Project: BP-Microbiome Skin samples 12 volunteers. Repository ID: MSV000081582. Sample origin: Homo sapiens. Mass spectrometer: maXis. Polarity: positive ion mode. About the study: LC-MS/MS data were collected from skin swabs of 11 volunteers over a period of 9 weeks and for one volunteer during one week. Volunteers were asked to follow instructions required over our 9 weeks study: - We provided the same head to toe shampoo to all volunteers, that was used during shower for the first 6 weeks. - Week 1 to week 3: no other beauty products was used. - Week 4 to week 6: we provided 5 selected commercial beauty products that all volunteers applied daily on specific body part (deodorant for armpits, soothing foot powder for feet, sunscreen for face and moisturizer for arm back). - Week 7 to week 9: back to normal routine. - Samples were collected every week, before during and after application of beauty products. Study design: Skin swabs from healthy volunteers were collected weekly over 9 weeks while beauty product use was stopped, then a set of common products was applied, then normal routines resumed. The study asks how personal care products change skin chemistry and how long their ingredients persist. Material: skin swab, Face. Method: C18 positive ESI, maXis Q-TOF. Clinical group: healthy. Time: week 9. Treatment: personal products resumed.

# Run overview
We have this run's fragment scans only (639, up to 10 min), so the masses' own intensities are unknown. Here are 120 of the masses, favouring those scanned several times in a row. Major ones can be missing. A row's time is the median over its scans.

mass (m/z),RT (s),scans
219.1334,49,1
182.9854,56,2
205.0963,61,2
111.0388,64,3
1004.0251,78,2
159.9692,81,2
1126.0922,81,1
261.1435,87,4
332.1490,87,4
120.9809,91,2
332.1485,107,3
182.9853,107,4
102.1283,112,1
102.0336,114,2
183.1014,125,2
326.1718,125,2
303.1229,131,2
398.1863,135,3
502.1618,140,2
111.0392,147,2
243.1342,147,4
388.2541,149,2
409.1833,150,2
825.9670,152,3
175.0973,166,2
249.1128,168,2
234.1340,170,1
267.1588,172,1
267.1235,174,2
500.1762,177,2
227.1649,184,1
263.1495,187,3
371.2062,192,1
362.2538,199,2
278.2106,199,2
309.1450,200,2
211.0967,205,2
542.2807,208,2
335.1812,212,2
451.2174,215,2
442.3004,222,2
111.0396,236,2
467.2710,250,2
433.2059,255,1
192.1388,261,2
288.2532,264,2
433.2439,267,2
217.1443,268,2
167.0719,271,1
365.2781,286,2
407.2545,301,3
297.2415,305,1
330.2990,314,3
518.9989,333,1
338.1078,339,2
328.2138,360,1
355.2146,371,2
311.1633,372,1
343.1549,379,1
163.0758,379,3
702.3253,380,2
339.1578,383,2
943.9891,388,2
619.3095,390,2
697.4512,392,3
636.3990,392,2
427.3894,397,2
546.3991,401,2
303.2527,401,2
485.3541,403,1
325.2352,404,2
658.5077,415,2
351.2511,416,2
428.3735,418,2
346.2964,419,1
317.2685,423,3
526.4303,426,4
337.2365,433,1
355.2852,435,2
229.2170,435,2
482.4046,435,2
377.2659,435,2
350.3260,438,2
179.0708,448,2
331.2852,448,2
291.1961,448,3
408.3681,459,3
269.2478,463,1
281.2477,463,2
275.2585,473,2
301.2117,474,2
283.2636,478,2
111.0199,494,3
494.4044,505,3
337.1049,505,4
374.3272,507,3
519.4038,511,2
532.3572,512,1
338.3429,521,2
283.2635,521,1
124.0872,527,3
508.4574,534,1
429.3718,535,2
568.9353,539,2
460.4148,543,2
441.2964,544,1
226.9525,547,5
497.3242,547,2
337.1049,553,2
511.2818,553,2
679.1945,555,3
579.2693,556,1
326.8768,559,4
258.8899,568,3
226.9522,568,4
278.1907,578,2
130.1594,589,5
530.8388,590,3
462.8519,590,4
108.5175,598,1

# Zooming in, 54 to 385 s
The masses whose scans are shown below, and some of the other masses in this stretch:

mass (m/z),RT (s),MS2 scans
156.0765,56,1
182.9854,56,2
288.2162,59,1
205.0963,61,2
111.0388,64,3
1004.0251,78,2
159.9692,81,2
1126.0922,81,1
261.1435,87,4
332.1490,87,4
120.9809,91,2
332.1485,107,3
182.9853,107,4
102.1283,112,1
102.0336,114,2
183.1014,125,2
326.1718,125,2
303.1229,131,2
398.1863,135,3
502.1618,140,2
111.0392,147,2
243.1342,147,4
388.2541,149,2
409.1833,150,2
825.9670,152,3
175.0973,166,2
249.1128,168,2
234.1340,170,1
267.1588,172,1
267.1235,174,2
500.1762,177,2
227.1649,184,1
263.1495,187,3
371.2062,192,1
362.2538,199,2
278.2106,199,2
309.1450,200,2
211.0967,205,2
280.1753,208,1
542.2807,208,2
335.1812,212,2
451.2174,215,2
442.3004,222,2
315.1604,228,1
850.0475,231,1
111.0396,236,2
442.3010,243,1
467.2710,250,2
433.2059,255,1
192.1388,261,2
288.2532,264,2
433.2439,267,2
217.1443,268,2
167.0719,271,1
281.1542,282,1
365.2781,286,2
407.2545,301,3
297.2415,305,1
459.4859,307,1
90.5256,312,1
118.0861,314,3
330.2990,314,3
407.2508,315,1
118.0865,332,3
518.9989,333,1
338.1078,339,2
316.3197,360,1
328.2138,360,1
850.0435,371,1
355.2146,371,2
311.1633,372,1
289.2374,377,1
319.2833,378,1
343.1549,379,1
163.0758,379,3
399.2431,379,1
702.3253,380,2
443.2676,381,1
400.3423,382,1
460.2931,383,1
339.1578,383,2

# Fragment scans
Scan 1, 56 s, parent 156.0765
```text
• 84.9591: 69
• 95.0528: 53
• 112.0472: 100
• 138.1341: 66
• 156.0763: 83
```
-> Tentative composition C6H10N3O2+. Another ion of the same compound would help confirm this. Some main peaks are unassigned, so the spectrum may be mixed.

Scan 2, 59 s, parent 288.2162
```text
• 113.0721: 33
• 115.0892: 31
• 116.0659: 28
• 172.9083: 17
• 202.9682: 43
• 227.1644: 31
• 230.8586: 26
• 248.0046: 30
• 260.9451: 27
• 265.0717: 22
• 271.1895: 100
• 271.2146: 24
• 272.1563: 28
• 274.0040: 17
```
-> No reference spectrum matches. No confident formula. Losses from the precursor: NH3 to 271.1895.

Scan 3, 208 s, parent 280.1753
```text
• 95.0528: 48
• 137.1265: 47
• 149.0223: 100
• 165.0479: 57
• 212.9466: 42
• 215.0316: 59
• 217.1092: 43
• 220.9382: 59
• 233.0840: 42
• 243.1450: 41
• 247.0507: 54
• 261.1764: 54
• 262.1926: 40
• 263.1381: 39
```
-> Tentative composition C12H26NO6+. Another ion of the same compound would help confirm this. Some main peaks are unassigned, so the spectrum may be mixed.

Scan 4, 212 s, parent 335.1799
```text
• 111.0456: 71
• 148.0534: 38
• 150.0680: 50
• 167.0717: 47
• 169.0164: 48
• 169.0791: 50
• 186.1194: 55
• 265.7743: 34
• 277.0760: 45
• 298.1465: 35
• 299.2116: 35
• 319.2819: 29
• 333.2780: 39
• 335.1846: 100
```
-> Tentative composition C17H28NaO5+. Another ion of the same compound would help confirm this. Some main peaks are unassigned, so the spectrum may be mixed.

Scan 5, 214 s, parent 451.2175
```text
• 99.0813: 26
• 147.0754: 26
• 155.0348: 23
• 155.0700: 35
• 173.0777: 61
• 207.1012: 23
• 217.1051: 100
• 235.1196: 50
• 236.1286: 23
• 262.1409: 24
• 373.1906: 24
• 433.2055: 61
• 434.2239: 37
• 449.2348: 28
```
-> Ion formula C20H35O11+; adduct and structure open. This scan alone may not settle the call. Some main peaks are unassigned, so the spectrum may be mixed.

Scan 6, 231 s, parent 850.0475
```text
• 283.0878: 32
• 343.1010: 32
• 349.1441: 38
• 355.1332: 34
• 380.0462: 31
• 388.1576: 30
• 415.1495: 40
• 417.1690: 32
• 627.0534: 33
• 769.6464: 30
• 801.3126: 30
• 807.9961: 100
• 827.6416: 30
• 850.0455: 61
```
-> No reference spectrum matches. No confident formula. Losses from the precursor: C3H6 to 807.9961.

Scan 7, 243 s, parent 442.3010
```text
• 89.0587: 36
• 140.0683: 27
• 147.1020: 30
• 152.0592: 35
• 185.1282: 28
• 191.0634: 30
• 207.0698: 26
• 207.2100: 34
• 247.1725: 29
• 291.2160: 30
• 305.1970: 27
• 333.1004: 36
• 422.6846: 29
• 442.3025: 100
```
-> Tentative composition C20H44NO9+. The call may need more than this one scan. Some main peaks are unassigned, so the spectrum may be mixed.

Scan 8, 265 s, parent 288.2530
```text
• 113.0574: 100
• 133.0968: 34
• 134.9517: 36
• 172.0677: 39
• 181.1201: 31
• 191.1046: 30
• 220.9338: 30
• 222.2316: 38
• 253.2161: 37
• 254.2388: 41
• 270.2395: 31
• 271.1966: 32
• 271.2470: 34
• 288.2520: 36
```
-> Tentative composition C16H34NO3+. This scan alone may not settle the call. Some main peaks are unassigned, so the spectrum may be mixed.

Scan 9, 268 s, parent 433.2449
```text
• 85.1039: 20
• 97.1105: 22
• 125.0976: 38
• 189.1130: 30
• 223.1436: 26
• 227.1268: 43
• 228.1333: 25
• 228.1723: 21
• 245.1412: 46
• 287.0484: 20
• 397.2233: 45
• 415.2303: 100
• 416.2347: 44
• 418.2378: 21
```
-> Ion formula C21H37O9+; adduct and structure open. This scan alone may not settle the call. Some main peaks are unassigned, so the spectrum may be mixed.

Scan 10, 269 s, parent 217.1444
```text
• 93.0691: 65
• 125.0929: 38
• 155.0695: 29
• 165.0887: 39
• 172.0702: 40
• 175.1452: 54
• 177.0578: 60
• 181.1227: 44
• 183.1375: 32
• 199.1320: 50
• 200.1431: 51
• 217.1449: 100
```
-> Ion formula C11H21O4+; adduct and structure open. This scan alone may not settle the call.

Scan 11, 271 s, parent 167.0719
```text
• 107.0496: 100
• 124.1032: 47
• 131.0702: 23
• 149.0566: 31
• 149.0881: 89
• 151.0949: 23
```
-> Ion formula C9H11O3+; adduct and structure open. This scan alone may not settle the call.

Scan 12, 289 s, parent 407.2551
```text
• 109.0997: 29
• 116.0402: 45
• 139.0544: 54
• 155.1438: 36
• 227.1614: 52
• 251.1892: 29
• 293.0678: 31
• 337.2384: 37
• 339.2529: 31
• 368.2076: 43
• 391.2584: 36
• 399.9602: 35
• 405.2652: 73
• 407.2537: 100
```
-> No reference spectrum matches. No confident formula. Low-mass fragments fit 155.1438 C10H19O+.

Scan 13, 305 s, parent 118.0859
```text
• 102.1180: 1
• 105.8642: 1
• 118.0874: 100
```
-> Ion formula C5H12NO2+; adduct and structure open. This scan alone may not settle the call.

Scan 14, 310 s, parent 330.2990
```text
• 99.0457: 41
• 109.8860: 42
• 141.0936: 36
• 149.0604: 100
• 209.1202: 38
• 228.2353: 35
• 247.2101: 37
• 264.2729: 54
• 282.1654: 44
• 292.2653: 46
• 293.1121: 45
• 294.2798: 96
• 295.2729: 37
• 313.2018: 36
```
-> Tentative composition C19H40NO3+. Some main peaks are unassigned, so the spectrum may be mixed.

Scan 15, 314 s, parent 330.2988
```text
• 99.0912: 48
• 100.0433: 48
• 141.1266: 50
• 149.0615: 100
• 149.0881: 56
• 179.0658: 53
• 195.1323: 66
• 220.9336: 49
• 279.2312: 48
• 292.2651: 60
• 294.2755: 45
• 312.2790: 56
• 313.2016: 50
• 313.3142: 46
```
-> Ion formula C19H40NO3+; adduct and structure open. This scan alone may not settle the call. Some main peaks are unassigned, so the spectrum may be mixed.

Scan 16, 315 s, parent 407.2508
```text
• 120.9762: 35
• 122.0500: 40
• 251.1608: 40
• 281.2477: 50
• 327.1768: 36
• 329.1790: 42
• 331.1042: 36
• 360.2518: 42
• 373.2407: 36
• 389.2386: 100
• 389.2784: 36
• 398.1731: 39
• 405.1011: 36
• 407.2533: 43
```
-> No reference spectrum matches. Tentative formulas, best first: C17H35N4O7+ 0.14. Losses from the precursor: H2O to 389.2386.

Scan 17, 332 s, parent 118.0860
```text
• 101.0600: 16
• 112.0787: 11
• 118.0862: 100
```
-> Tentative composition C5H12NO2+. This scan alone may not settle the call. (p = 0.87).
Peak assignments:
  101.0600: C5H9O2+ (NH3 lost)
  118.0862: C5H12NO2+ precursor

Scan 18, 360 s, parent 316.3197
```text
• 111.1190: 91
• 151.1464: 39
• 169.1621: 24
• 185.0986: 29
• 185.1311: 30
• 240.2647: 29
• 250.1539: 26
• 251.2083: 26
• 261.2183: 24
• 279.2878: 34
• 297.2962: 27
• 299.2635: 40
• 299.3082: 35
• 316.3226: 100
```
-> Tentative composition C19H42NO2+. This scan alone may not settle the call. Some main peaks are unassigned, so the spectrum may be mixed.

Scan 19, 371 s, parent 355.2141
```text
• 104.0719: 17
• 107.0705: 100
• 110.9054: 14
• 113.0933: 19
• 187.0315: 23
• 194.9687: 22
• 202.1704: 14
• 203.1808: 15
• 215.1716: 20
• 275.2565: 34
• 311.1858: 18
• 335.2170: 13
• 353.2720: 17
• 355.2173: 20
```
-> Tentative composition C16H35O6S+. This scan alone may not settle the call. Some main peaks are unassigned, so the spectrum may be mixed.

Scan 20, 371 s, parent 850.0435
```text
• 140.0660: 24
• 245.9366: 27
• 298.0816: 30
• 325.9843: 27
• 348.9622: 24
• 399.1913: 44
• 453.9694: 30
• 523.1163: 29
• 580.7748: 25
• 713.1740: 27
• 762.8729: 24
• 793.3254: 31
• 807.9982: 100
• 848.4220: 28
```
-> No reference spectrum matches. No confident formula. Losses from the precursor: C3H6 to 807.9982.

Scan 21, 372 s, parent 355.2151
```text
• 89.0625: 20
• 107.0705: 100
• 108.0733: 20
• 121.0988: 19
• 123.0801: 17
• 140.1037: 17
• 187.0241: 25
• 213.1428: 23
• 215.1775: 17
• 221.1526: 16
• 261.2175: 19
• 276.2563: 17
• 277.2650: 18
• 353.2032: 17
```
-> Tentative composition C16H35O6S+. This scan alone may not settle the call. Some main peaks are unassigned, so the spectrum may be mixed.

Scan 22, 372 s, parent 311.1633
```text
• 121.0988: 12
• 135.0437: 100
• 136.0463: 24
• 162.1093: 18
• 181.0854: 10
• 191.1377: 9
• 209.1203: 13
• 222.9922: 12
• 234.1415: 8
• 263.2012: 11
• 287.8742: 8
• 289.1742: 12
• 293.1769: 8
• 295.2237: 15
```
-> C20H23O3+; most likely C20H22O3 as [M+H]+. No structure assigned.

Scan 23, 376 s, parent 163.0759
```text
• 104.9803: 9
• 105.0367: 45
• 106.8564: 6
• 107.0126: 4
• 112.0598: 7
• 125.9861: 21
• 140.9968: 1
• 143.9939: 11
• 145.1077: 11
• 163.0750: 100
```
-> Ion formula C10H11O2+; adduct and structure open. This scan alone may not settle the call.

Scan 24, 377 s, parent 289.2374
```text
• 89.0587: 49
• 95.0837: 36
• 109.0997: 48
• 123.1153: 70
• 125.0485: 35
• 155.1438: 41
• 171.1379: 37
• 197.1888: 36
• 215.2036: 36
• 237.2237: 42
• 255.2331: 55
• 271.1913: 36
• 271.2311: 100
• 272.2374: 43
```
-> Tentative composition C16H33O4+.

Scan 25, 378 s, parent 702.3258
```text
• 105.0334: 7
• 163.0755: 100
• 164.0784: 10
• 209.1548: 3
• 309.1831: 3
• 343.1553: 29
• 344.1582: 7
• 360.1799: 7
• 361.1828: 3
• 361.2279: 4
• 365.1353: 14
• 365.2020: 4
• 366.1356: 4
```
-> Tentatively Di(propylene glycol) dibenzoate, CC(COCC(C)OC(=O)c1ccccc1)OC(=O)c1ccccc1 (C20H22O5, [2M+NH4]+). Another ion of the same compound would help confirm this. (p = 0.50).
Peak assignments:
  105.0334: C7H5O+
  163.0755: C10H11O2+
  343.1553: C20H23O5+
  360.1799: C20H26NO5+

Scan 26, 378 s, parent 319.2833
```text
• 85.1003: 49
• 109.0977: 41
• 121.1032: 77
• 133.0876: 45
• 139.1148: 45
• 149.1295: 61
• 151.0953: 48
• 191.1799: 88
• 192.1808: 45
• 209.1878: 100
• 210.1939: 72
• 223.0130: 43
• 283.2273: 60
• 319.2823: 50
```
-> Tentative composition C18H39O4+. This scan alone may not settle the call. Some main peaks are unassigned, so the spectrum may be mixed.

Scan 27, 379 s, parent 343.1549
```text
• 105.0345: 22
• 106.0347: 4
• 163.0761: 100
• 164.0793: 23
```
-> Elutes with scan 25, and together they fit one molecule, C20H22O5, as [2M+NH4]+ there and [M+H]+ here. So this ion is probably C20H23O5+.
Chance of each structure for C20H22O5 [M+H]+:
  Di(propylene glycol) dibenzoate, CC(COCC(C)OC(=O)c1ccccc1)OC(=O)c1ccccc1, p=35%
  2-(2-benzoyloxypropoxy)propyl benzoate, CC(COC(=O)c1ccccc1)OCC(C)OC(=O)c1ccccc1, p=19%
  3-(3-benzoyloxypropoxy)propyl benzoate, O=C(OCCCOCCCOC(=O)c1ccccc1)c1ccccc1, p=12%
  3-(2-benzoyloxypropoxy)propyl benzoate, CC(COCCCOC(=O)c1ccccc1)OC(=O)c1ccccc1, p=3%
  none of these, p=31%
Peak assignments:
  105.0345: C7H5O+
  163.0761: C10H11O2+

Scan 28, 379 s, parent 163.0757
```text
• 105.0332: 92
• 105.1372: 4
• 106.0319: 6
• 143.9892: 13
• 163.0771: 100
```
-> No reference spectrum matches. Tentative formulas, best first: C10H11O2+ 0.47.

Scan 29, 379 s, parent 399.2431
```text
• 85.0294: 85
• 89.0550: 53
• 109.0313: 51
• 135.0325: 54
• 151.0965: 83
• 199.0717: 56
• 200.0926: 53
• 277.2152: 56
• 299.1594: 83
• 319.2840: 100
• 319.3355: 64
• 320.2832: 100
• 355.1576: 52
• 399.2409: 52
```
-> Tentative composition C18H39O7S+. This scan alone may not settle the call. Some main peaks are unassigned, so the spectrum may be mixed.

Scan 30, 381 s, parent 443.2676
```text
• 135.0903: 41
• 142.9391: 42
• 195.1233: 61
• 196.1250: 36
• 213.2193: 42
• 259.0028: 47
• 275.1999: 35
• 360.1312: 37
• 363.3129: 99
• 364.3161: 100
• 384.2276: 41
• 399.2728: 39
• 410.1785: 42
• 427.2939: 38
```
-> Tentative composition C20H43O8S+. This scan alone may not settle the call. Some main peaks are unassigned, so the spectrum may be mixed.

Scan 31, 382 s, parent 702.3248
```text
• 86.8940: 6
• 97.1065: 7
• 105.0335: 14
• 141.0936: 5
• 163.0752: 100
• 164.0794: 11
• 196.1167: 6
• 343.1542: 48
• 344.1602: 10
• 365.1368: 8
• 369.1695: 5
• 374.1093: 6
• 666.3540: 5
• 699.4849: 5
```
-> [2M+NH4]+ of C20H22O5; a weak lead is Di(propylene glycol) dibenzoate, CC(COCC(C)OC(=O)c1ccccc1)OC(=O)c1ccccc1 or something close to it. Another ion of the same compound would help confirm this. (p = 0.62).
Peak assignments:
  105.0335: C7H5O+
  163.0752: C10H11O2+
  196.1167: C7H18NO5+
  343.1542: C20H23O5+
  365.1368: C22H21O5+
  369.1695: C22H25O5+
  374.1093: C15H20NO10+

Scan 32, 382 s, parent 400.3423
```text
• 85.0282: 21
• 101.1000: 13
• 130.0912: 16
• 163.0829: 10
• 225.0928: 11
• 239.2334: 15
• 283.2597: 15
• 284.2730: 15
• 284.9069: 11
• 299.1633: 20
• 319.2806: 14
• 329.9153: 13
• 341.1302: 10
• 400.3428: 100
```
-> Tentative composition C23H46NO4+.

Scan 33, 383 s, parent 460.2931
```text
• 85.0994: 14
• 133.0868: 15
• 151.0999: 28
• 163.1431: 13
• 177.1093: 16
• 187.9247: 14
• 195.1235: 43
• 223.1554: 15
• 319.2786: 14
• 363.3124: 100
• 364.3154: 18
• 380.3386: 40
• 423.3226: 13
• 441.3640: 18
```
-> Ion formula C20H46NO8S+; adduct and structure open. This scan alone may not settle the call. (p = 0.95).
Peak assignments:
  133.0868: C6H13O3+
  195.1235: C8H19O5+
  223.1554: C10H23O5+
  363.3124: C20H43O5+ (H3NO3S lost)

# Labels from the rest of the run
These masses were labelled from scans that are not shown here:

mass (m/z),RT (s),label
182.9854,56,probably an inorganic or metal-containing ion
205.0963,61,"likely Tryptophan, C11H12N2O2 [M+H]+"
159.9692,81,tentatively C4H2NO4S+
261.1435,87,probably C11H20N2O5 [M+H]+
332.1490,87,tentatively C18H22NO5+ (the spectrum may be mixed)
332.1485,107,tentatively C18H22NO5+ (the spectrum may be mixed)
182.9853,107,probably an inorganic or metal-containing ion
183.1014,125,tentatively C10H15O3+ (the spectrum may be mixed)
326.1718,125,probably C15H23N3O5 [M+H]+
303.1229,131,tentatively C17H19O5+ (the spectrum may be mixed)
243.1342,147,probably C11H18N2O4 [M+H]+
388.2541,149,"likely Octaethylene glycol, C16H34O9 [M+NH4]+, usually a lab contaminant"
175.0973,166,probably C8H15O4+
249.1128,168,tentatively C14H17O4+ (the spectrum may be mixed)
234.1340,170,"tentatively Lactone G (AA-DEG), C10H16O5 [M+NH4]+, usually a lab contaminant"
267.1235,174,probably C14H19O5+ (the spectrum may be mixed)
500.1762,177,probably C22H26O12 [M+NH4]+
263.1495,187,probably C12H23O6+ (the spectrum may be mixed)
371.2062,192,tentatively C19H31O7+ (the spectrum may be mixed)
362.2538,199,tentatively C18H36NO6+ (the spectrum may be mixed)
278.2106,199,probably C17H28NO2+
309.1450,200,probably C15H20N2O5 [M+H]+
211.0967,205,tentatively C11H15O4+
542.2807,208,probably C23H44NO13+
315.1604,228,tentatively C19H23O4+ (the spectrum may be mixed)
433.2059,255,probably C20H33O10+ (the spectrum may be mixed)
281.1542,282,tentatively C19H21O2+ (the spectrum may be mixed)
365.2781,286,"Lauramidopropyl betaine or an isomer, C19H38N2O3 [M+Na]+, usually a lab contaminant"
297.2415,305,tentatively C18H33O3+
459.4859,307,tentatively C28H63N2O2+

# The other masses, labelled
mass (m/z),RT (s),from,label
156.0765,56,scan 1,tentatively C6H10N3O2+ (the spectrum may be mixed)
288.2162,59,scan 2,no label
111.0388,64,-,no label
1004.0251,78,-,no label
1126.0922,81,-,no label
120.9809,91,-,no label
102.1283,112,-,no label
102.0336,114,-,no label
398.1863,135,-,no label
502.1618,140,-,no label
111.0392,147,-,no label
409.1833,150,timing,"probably [M+K]+ of the molecule that gives 388.2541 (likely Octaethylene glycol), usually a lab contaminant"
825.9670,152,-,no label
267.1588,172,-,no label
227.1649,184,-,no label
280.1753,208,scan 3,tentatively C12H26NO6+ (the spectrum may be mixed)
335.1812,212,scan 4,tentatively C17H28NaO5+ (the spectrum may be mixed)
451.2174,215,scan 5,probably C20H35O11+ (the spectrum may be mixed)
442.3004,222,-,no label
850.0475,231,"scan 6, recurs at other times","no label (perhaps background, or a peak's tail)"
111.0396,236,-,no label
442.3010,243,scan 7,tentatively C20H44NO9+ (the spectrum may be mixed)
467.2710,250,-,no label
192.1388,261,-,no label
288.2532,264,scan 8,tentatively C16H34NO3+ (the spectrum may be mixed)
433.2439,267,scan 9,probably C21H37O9+ (the spectrum may be mixed)
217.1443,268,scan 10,probably C11H21O4+
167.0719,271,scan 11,probably C9H11O3+
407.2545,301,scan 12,no label
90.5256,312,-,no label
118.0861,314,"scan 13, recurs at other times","probably C5H12NO2+ (perhaps background, or a peak's tail)"
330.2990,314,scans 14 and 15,tentatively C19H40NO3+ (the spectrum may be mixed)
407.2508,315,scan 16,no label
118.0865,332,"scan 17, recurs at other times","tentatively C5H12NO2+ (perhaps background, or a peak's tail)"
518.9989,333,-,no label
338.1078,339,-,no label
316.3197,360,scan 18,tentatively C19H42NO2+ (the spectrum may be mixed)
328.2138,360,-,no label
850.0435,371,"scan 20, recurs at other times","no label (perhaps background, or a peak's tail)"
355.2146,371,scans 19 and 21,tentatively C16H35O6S+ (the spectrum may be mixed)
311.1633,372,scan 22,probably C20H22O3 [M+H]+
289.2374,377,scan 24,tentatively C16H33O4+
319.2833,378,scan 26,tentatively C18H39O4+ (the spectrum may be mixed)
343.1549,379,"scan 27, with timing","probably [M+H]+ of the molecule that gives 702.3253 (tentatively Di(propylene glycol) dibenzoate), usually a lab contaminant"
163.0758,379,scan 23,probably C10H11O2+
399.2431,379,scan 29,tentatively C18H39O7S+ (the spectrum may be mixed)
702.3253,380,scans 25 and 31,"tentatively Di(propylene glycol) dibenzoate, C20H22O5 [2M+NH4]+, usually a lab contaminant"
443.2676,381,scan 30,tentatively C20H43O8S+ (the spectrum may be mixed)
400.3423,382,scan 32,tentatively C23H46NO4+
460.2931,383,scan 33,probably C20H46NO8S+
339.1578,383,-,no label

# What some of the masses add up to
- At 149 s, 2 masses probably come from one molecule, likely Octaethylene glycol (C16H34O9), usually a lab contaminant: 388.2541 [M+NH4]+ and 409.1833 [M+K]+.
- At 380 s, 2 masses probably come from one molecule, tentatively Di(propylene glycol) dibenzoate (C20H22O5), usually a lab contaminant: 702.3253 [2M+NH4]+ and 343.1549 [M+H]+.